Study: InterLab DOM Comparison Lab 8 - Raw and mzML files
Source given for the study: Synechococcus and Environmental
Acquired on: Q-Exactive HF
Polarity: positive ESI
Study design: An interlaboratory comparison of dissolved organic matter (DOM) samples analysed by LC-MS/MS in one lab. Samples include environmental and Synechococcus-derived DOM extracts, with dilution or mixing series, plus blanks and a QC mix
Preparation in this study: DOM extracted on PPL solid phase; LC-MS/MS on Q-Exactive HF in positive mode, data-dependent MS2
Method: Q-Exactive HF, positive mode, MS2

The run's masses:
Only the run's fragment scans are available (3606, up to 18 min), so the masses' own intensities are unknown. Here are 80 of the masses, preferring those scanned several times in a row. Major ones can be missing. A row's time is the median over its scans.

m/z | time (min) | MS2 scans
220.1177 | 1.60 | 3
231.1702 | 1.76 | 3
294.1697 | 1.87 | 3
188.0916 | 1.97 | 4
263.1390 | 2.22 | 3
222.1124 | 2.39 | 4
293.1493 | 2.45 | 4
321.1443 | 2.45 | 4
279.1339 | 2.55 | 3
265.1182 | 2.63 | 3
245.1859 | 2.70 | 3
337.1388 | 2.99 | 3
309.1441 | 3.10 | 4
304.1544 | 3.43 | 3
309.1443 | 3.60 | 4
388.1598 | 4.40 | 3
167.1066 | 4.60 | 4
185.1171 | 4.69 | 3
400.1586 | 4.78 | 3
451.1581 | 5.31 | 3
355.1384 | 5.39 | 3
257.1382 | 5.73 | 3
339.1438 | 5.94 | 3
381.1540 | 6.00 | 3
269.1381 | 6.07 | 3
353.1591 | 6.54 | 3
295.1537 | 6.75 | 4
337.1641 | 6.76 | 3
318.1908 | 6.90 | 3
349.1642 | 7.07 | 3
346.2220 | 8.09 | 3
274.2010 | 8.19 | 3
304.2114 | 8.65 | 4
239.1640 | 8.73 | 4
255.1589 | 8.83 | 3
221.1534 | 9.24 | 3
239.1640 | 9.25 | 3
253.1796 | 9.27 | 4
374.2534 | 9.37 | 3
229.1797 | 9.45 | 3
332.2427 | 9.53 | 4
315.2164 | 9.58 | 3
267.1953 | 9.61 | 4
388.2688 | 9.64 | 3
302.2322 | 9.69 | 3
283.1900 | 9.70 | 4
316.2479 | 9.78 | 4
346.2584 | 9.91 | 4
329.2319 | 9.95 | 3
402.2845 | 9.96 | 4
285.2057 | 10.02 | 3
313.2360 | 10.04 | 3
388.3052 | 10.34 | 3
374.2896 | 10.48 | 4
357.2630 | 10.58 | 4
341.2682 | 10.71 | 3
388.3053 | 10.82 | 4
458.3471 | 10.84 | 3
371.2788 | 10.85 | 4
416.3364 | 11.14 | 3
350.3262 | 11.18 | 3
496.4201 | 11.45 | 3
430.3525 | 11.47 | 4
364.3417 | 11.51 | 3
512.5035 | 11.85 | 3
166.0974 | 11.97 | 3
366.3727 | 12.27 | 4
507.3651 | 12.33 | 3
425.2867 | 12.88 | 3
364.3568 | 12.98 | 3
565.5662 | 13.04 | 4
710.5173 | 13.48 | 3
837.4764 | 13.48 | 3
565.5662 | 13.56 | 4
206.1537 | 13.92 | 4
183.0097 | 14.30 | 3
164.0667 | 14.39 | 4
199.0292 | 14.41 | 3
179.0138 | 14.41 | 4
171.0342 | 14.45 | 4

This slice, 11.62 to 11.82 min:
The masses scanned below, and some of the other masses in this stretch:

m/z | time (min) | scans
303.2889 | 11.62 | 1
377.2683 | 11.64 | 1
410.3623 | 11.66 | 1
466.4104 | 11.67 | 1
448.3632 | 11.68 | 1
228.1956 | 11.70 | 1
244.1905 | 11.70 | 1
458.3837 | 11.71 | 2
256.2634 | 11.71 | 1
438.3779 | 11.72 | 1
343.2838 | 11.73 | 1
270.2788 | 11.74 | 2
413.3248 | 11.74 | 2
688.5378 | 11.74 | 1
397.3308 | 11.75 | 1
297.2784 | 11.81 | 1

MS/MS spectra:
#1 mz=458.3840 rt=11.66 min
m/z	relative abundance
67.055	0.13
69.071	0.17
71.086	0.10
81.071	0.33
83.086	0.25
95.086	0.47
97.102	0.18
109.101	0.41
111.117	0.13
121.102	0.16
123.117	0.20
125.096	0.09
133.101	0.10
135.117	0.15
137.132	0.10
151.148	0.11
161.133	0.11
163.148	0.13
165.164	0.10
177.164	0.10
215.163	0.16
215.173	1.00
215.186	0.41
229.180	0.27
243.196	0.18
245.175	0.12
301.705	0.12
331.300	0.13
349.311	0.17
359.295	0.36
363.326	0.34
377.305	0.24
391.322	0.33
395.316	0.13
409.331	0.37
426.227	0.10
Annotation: Ion C26H52NO5+, likely [M+NH4]+ of C26H48O5; structure open. Estimated probability 0.93.
Peaks:
- 67.055 = C5H7+
- 69.071 = C5H9+
- 71.086 = C5H11+
- 81.071 = C6H9+
- 83.086 = C6H11+
- 95.086 = C7H11+
- 97.102 = C7H13+
- 109.101 = C8H13+
- 111.117 = C8H15+
- 121.102 = C9H13+
- 123.117 = C9H15+
- 125.096 = C8H13O+
- 133.101 = C10H13+
- 135.117 = C10H15+
- 137.132 = C10H17+
- 151.148 = C11H19+
- 161.133 = C12H17+
- 163.148 = C12H19+
- 165.164 = C12H21+
- 177.164 = C13H21+
- 229.180 = C13H25O3+
- 243.196 = C14H27O3+
- 245.175 = C13H25O4+
- 331.300 = C23H39O+
- 349.311 = C23H41O2+
- 359.295 = C24H39O2+
- 363.326 = C24H43O2+
- 377.305 = C24H41O3+
- 391.322 = C25H43O3+
- 395.316 = C24H43O4+
- 409.331 = C25H45O4+

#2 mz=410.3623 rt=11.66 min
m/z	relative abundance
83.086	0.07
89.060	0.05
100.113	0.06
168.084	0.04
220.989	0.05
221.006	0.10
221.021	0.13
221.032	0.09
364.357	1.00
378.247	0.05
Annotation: Best ion formula, uncertain: C25H48NO3+. Estimated probability 0.71.
Peaks:
- 83.086 = C6H11+
- 100.113 = C6H14N+
- 364.357 = C24H46NO+ loss of CH2O2

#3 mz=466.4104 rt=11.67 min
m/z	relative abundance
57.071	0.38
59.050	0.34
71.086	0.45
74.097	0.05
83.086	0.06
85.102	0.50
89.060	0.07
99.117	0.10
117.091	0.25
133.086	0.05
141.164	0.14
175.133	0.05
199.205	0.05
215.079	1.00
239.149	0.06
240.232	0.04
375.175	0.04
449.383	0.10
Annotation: Ion C25H56NO6+, likely [M+NH4]+ of C25H52O6; structure open. Estimated probability 0.94. Likely class: Organooxygen compounds.
Chance of each structure for C25H52O6 [M+NH4]+:
- CCCCCCCCCCOC(C)COC(C)COC(C)COC(C)COC(C)CO: 17%
- CCCCCCCCCCOCC(C)OCC(C)OCC(C)OCC(C)OCC(C)O (in silico): 16%
- none of these: 67%
Peaks:
- 57.071 = C4H9+
- 59.050 = C3H7O+
- 71.086 = C5H11+
- 83.086 = C6H11+
- 85.102 = C6H13+
- 99.117 = C7H15+
- 117.091 = C6H13O2+
- 141.164 = C10H21+
- 175.133 = C9H19O3+
- 199.205 = C13H27O+
- 239.149 = C10H23O6+
- 240.232 = C15H30NO+

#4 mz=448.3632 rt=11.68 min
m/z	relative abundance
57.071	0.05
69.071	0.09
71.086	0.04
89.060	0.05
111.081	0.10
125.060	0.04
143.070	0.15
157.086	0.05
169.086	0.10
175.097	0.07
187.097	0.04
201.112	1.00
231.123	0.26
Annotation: Ion C24H50NO6+, likely [M+NH4]+ of C24H46O6; structure open. Estimated probability 0.93.
Peaks:
- 57.071 = C4H9+
- 69.071 = C5H9+
- 71.086 = C5H11+
- 111.081 = C7H11O+
- 125.060 = C7H9O2+
- 143.070 = C7H11O3+
- 157.086 = C8H13O3+
- 169.086 = C9H13O3+
- 175.097 = C8H15O4+
- 187.097 = C9H15O4+
- 201.112 = C10H17O4+
- 231.123 = C11H19O5+

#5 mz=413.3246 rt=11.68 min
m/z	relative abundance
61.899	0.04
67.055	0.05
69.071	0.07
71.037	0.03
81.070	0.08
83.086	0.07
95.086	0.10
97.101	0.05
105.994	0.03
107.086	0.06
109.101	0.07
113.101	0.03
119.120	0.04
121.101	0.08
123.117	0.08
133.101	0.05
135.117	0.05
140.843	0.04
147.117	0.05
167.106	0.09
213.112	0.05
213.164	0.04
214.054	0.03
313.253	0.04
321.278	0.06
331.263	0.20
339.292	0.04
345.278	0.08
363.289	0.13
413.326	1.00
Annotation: Small ions: 147.117 C11H15+, 135.117 C10H15+, 123.117 C9H15+, 121.101 C9H13+, 109.101 C8H13+, 107.086 C8H11+, 97.101 C7H13+, 95.086 C7H11+, 83.086 C6H11+, 81.070 C6H9+, 69.071 C5H9+.

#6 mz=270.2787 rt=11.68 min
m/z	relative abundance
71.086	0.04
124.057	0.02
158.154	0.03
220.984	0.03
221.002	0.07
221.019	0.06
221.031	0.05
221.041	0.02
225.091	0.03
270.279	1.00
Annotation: Best ion formula, uncertain: C17H36NO+. This scan alone may not settle the call.

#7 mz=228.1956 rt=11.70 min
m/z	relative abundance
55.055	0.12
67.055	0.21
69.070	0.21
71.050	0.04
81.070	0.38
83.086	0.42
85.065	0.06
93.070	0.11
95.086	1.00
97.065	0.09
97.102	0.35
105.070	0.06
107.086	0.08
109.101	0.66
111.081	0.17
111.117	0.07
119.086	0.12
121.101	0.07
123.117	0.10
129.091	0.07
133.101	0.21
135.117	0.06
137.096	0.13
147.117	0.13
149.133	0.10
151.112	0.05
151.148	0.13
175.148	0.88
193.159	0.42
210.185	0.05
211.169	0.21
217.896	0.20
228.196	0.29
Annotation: The ion is C13H26NO2+. Estimated probability 1.00.
Peaks:
- 55.055 = C4H7+
- 67.055 = C5H7+
- 69.070 = C5H9+
- 71.050 = C4H7O+
- 81.070 = C6H9+
- 83.086 = C6H11+
- 85.065 = C5H9O+
- 93.070 = C7H9+
- 95.086 = C7H11+
- 97.065 = C6H9O+
- 97.102 = C7H13+
- 105.070 = C8H9+
- 107.086 = C8H11+
- 109.101 = C8H13+
- 111.081 = C7H11O+
- 111.117 = C8H15+
- 119.086 = C9H11+
- 121.101 = C9H13+
- 123.117 = C9H15+
- 129.091 = C7H13O2+ loss of C6H13N
- 133.101 = C10H13+
- 135.117 = C10H15+
- 147.117 = C11H15+
- 149.133 = C11H17+
- 151.112 = C10H15O+
- 151.148 = C11H19+ loss of C2H7NO2
- 175.148 = C13H19+ loss of 2 H2O + NH3
- 193.159 = C13H21O+ loss of H2O + NH3
- 210.185 = C13H24NO+ loss of H2O
- 211.169 = C13H23O2+ loss of NH3
- 228.196 = C13H26NO2+ precursor

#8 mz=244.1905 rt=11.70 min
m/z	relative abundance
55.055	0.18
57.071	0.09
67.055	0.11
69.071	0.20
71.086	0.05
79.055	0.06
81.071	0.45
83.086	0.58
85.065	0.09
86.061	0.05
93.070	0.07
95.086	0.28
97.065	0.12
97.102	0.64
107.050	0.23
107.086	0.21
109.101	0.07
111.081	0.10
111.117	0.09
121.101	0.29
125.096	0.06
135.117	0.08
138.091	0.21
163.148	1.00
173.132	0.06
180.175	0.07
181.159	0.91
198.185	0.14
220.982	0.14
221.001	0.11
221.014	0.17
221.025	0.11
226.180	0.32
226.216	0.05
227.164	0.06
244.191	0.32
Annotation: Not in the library, but it fragments like Brassylic acid (O=C(O)CCCCCCCCCCCC(=O)O) offset by -0.9840 = +HN -O. So [M+H]+ of C13H25NO3. The link is tentative.
Peaks:
- 55.055 = C4H7+
- 57.071 = C4H9+
- 67.055 = C5H7+
- 69.071 = C5H9+
- 71.086 = C5H11+
- 79.055 = C6H7+
- 81.071 = C6H9+
- 83.086 = C6H11+
- 85.065 = C5H9O+
- 93.070 = C7H9+
- 95.086 = C7H11+
- 97.065 = C6H9O+
- 97.102 = C7H13+
- 107.086 = C8H11+
- 109.101 = C8H13+
- 111.081 = C7H11O+
- 121.101 = C9H13+
- 125.096 = C8H13O+
- 135.117 = C10H15+
- 163.148 = C12H19+
- 173.132 = C13H17+
- 180.175 = C12H22N+ loss of CH2O2 + H2O
- 181.159 = C12H21O+ loss of CH5NO2
- 198.185 = C12H24NO+ loss of CH2O2
- 226.180 = C13H24NO2+ loss of H2O
- 227.164 = C13H23O3+ loss of NH3
- 244.191 = C13H26NO3+ precursor

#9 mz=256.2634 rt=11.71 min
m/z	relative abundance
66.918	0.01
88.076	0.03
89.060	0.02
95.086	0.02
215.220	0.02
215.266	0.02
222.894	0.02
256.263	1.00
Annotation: Ion C16H34NO+, likely [M+H]+ of C16H33NO; structure open.

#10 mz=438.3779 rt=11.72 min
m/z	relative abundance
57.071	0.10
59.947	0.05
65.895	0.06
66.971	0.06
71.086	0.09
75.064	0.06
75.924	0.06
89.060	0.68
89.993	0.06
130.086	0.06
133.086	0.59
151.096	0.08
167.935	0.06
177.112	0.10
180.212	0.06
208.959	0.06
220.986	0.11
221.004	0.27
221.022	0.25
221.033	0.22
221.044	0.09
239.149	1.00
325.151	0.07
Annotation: Small ions: 133.086 C6H13O3+, 130.086 C6H12NO2+, 89.060 C4H9O2+, 71.086 C5H11+. Commonly read as 133.086 (polyethylene glycol unit), 89.060 (polyethylene glycol unit), though other structures fit.

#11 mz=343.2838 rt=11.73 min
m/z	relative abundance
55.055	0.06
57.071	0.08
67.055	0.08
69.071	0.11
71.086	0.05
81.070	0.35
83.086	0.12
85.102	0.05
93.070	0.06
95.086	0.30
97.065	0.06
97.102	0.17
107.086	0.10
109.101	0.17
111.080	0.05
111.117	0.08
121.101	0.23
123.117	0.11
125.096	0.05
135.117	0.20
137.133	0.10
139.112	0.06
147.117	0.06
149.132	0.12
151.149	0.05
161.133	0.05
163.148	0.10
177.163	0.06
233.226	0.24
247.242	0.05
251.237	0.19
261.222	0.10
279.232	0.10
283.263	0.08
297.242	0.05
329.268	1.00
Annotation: Ion C20H39O4+, likely [M+H]+ of C20H38O4; structure open. Estimated probability 1.00.
Chance of each structure for C20H38O4 [M+H]+:
- Dimethyl octadecanedioate, COC(=O)CCCCCCCCCCCCCCCCC(=O)OC: 19%
- none of these: 81%
Peaks:
- 55.055 = C4H7+
- 57.071 = C4H9+
- 67.055 = C5H7+
- 69.071 = C5H9+
- 71.086 = C5H11+
- 81.070 = C6H9+
- 83.086 = C6H11+
- 85.102 = C6H13+
- 93.070 = C7H9+
- 95.086 = C7H11+
- 97.065 = C6H9O+
- 97.102 = C7H13+
- 107.086 = C8H11+
- 109.101 = C8H13+
- 111.080 = C7H11O+
- 111.117 = C8H15+
- 121.101 = C9H13+
- 123.117 = C9H15+
- 125.096 = C8H13O+
- 135.117 = C10H15+
- 137.133 = C10H17+
- 139.112 = C9H15O+
- 147.117 = C11H15+
- 149.132 = C11H17+
- 151.149 = C11H19+
- 161.133 = C12H17+
- 163.148 = C12H19+
- 177.163 = C13H21+
- 247.242 = C18H31+
- 251.237 = C17H31O+ loss of C3H8O3
- 261.222 = C18H29O+
- 279.232 = C18H31O2+
- 283.263 = C18H35O2+ loss of C2H4O2
- 329.268 = C19H37O4+ loss of CH2

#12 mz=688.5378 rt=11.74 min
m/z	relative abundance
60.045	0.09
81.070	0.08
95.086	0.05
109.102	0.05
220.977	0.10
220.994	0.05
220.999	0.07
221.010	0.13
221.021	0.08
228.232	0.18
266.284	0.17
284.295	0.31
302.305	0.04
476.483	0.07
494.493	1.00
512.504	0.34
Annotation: [M+H]+ of C38H73NO9; a weak lead is alpha-glucuronyl ceramide, CCCCCCCCCCCCCCCC(O)C(COC1OC(C(=O)O)C(O)C(O)C1O)NC(=O)CCCCCCCCCCCCC or something close to it. Estimated probability 0.52. Likely class: Sphingolipids.
Chance of each structure for C38H73NO9 [M+H]+:
- alpha-glucuronyl ceramide, CCCCCCCCCCCCCCCC(O)C(COC1OC(C(=O)O)C(O)C(O)C1O)NC(=O)CCCCCCCCCCCCC: 43%
- none of these: 57%
Peaks:
- 60.045 = C2H6NO+
- 81.070 = C6H9+
- 95.086 = C7H11+
- 109.102 = C8H13+
- 220.994 = C6H5O9+
- 228.232 = C14H30NO+
- 266.284 = C18H36N+
- 284.295 = C18H38NO+
- 476.483 = C32H62NO+
- 494.493 = C32H64NO2+
- 512.504 = C32H66NO3+

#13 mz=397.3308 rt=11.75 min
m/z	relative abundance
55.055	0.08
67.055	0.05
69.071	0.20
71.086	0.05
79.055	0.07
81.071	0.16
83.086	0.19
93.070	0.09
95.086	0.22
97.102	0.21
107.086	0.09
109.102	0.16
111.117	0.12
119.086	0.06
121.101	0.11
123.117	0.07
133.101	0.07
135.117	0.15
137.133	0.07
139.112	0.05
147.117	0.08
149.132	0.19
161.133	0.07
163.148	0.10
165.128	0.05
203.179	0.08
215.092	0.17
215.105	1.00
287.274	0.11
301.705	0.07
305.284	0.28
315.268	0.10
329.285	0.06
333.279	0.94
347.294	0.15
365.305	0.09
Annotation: Ion C24H45O4+, likely [M+H]+ of C24H44O4; structure open. Estimated probability 0.85. Likely class: Fatty Acyls.
Peaks:
- 55.055 = C4H7+
- 67.055 = C5H7+
- 69.071 = C5H9+
- 71.086 = C5H11+
- 79.055 = C6H7+
- 81.071 = C6H9+
- 83.086 = C6H11+
- 93.070 = C7H9+
- 95.086 = C7H11+
- 97.102 = C7H13+
- 107.086 = C8H11+
- 109.102 = C8H13+
- 111.117 = C8H15+
- 119.086 = C9H11+
- 121.101 = C9H13+
- 123.117 = C9H15+
- 133.101 = C10H13+
- 135.117 = C10H15+
- 137.133 = C10H17+
- 139.112 = C9H15O+
- 147.117 = C11H15+
- 149.132 = C11H17+
- 161.133 = C12H17+
- 163.148 = C12H19+
- 165.128 = C11H17O+
- 203.179 = C15H23+
- 287.274 = C21H35+
- 305.284 = C21H37O+ loss of C3H8O3
- 329.285 = C23H37O+
- 333.279 = C22H37O2+
- 347.294 = C23H39O2+

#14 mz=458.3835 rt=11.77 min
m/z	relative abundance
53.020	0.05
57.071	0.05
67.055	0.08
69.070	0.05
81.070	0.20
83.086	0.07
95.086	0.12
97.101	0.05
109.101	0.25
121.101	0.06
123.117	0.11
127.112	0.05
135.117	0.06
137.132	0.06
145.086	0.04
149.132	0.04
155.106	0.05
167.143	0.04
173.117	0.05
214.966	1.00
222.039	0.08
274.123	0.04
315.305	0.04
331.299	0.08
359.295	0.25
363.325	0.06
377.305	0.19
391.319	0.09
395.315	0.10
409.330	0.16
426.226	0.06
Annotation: Best ion formula, uncertain: C26H52NO5+.

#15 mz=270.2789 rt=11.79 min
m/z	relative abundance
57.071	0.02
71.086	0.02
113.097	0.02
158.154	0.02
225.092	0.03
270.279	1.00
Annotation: Ion C17H36NO+, likely [M+H]+ of C17H35NO; structure open. Estimated probability 0.75.
Chance of each structure for C17H35NO [M+H]+:
- 7-methyl-N-octyloctanamide, CCCCCCCCNC(=O)CCCCCC(C)C: 9%
- Capsi-amide, CC(=O)NCCCCCCCCCCCCC(C)C: 8%
- N-octylnonanamide, CCCCCCCCNC(=O)CCCCCCCC: 6%
- none of these: 77%
Peaks:
- 57.071 = C4H9+
- 71.086 = C5H11+
- 158.154 = C9H20NO+
- 270.279 = C17H36NO+ precursor

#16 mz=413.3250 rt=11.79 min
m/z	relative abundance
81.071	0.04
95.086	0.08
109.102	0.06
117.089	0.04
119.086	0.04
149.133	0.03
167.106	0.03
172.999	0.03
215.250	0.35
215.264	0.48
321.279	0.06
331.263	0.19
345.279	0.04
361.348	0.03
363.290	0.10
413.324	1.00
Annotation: Small ions: 149.133 C11H17+, 119.086 C9H11+, 109.102 C8H13+, 95.086 C7H11+.

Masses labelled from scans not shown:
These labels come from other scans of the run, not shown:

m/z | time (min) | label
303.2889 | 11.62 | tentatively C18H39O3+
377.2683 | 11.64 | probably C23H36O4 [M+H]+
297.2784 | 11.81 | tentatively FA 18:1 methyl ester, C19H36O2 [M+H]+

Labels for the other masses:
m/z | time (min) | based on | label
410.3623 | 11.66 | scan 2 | tentatively C25H48NO3+
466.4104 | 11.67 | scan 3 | probably C25H52O6 [M+NH4]+
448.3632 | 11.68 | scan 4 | probably C24H46O6 [M+NH4]+
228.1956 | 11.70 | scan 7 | C13H26NO2+
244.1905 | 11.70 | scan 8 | probably C13H25NO3 [M+H]+
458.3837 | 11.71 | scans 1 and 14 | probably C26H48O5 [M+NH4]+
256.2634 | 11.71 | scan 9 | probably C16H33NO [M+H]+
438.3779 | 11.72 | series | likely a PEG-type polymer or detergent, one of a series 44.026 Da apart in neutral mass
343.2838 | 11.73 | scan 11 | probably C20H38O4 [M+H]+
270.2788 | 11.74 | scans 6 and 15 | probably C17H35NO [M+H]+
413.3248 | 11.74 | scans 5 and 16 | unlabelled
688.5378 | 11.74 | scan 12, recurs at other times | tentatively alpha-glucuronyl ceramide or an isomer, C38H73NO9 [M+H]+ (perhaps background, or a peak's tail)
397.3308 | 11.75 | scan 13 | probably C24H44O4 [M+H]+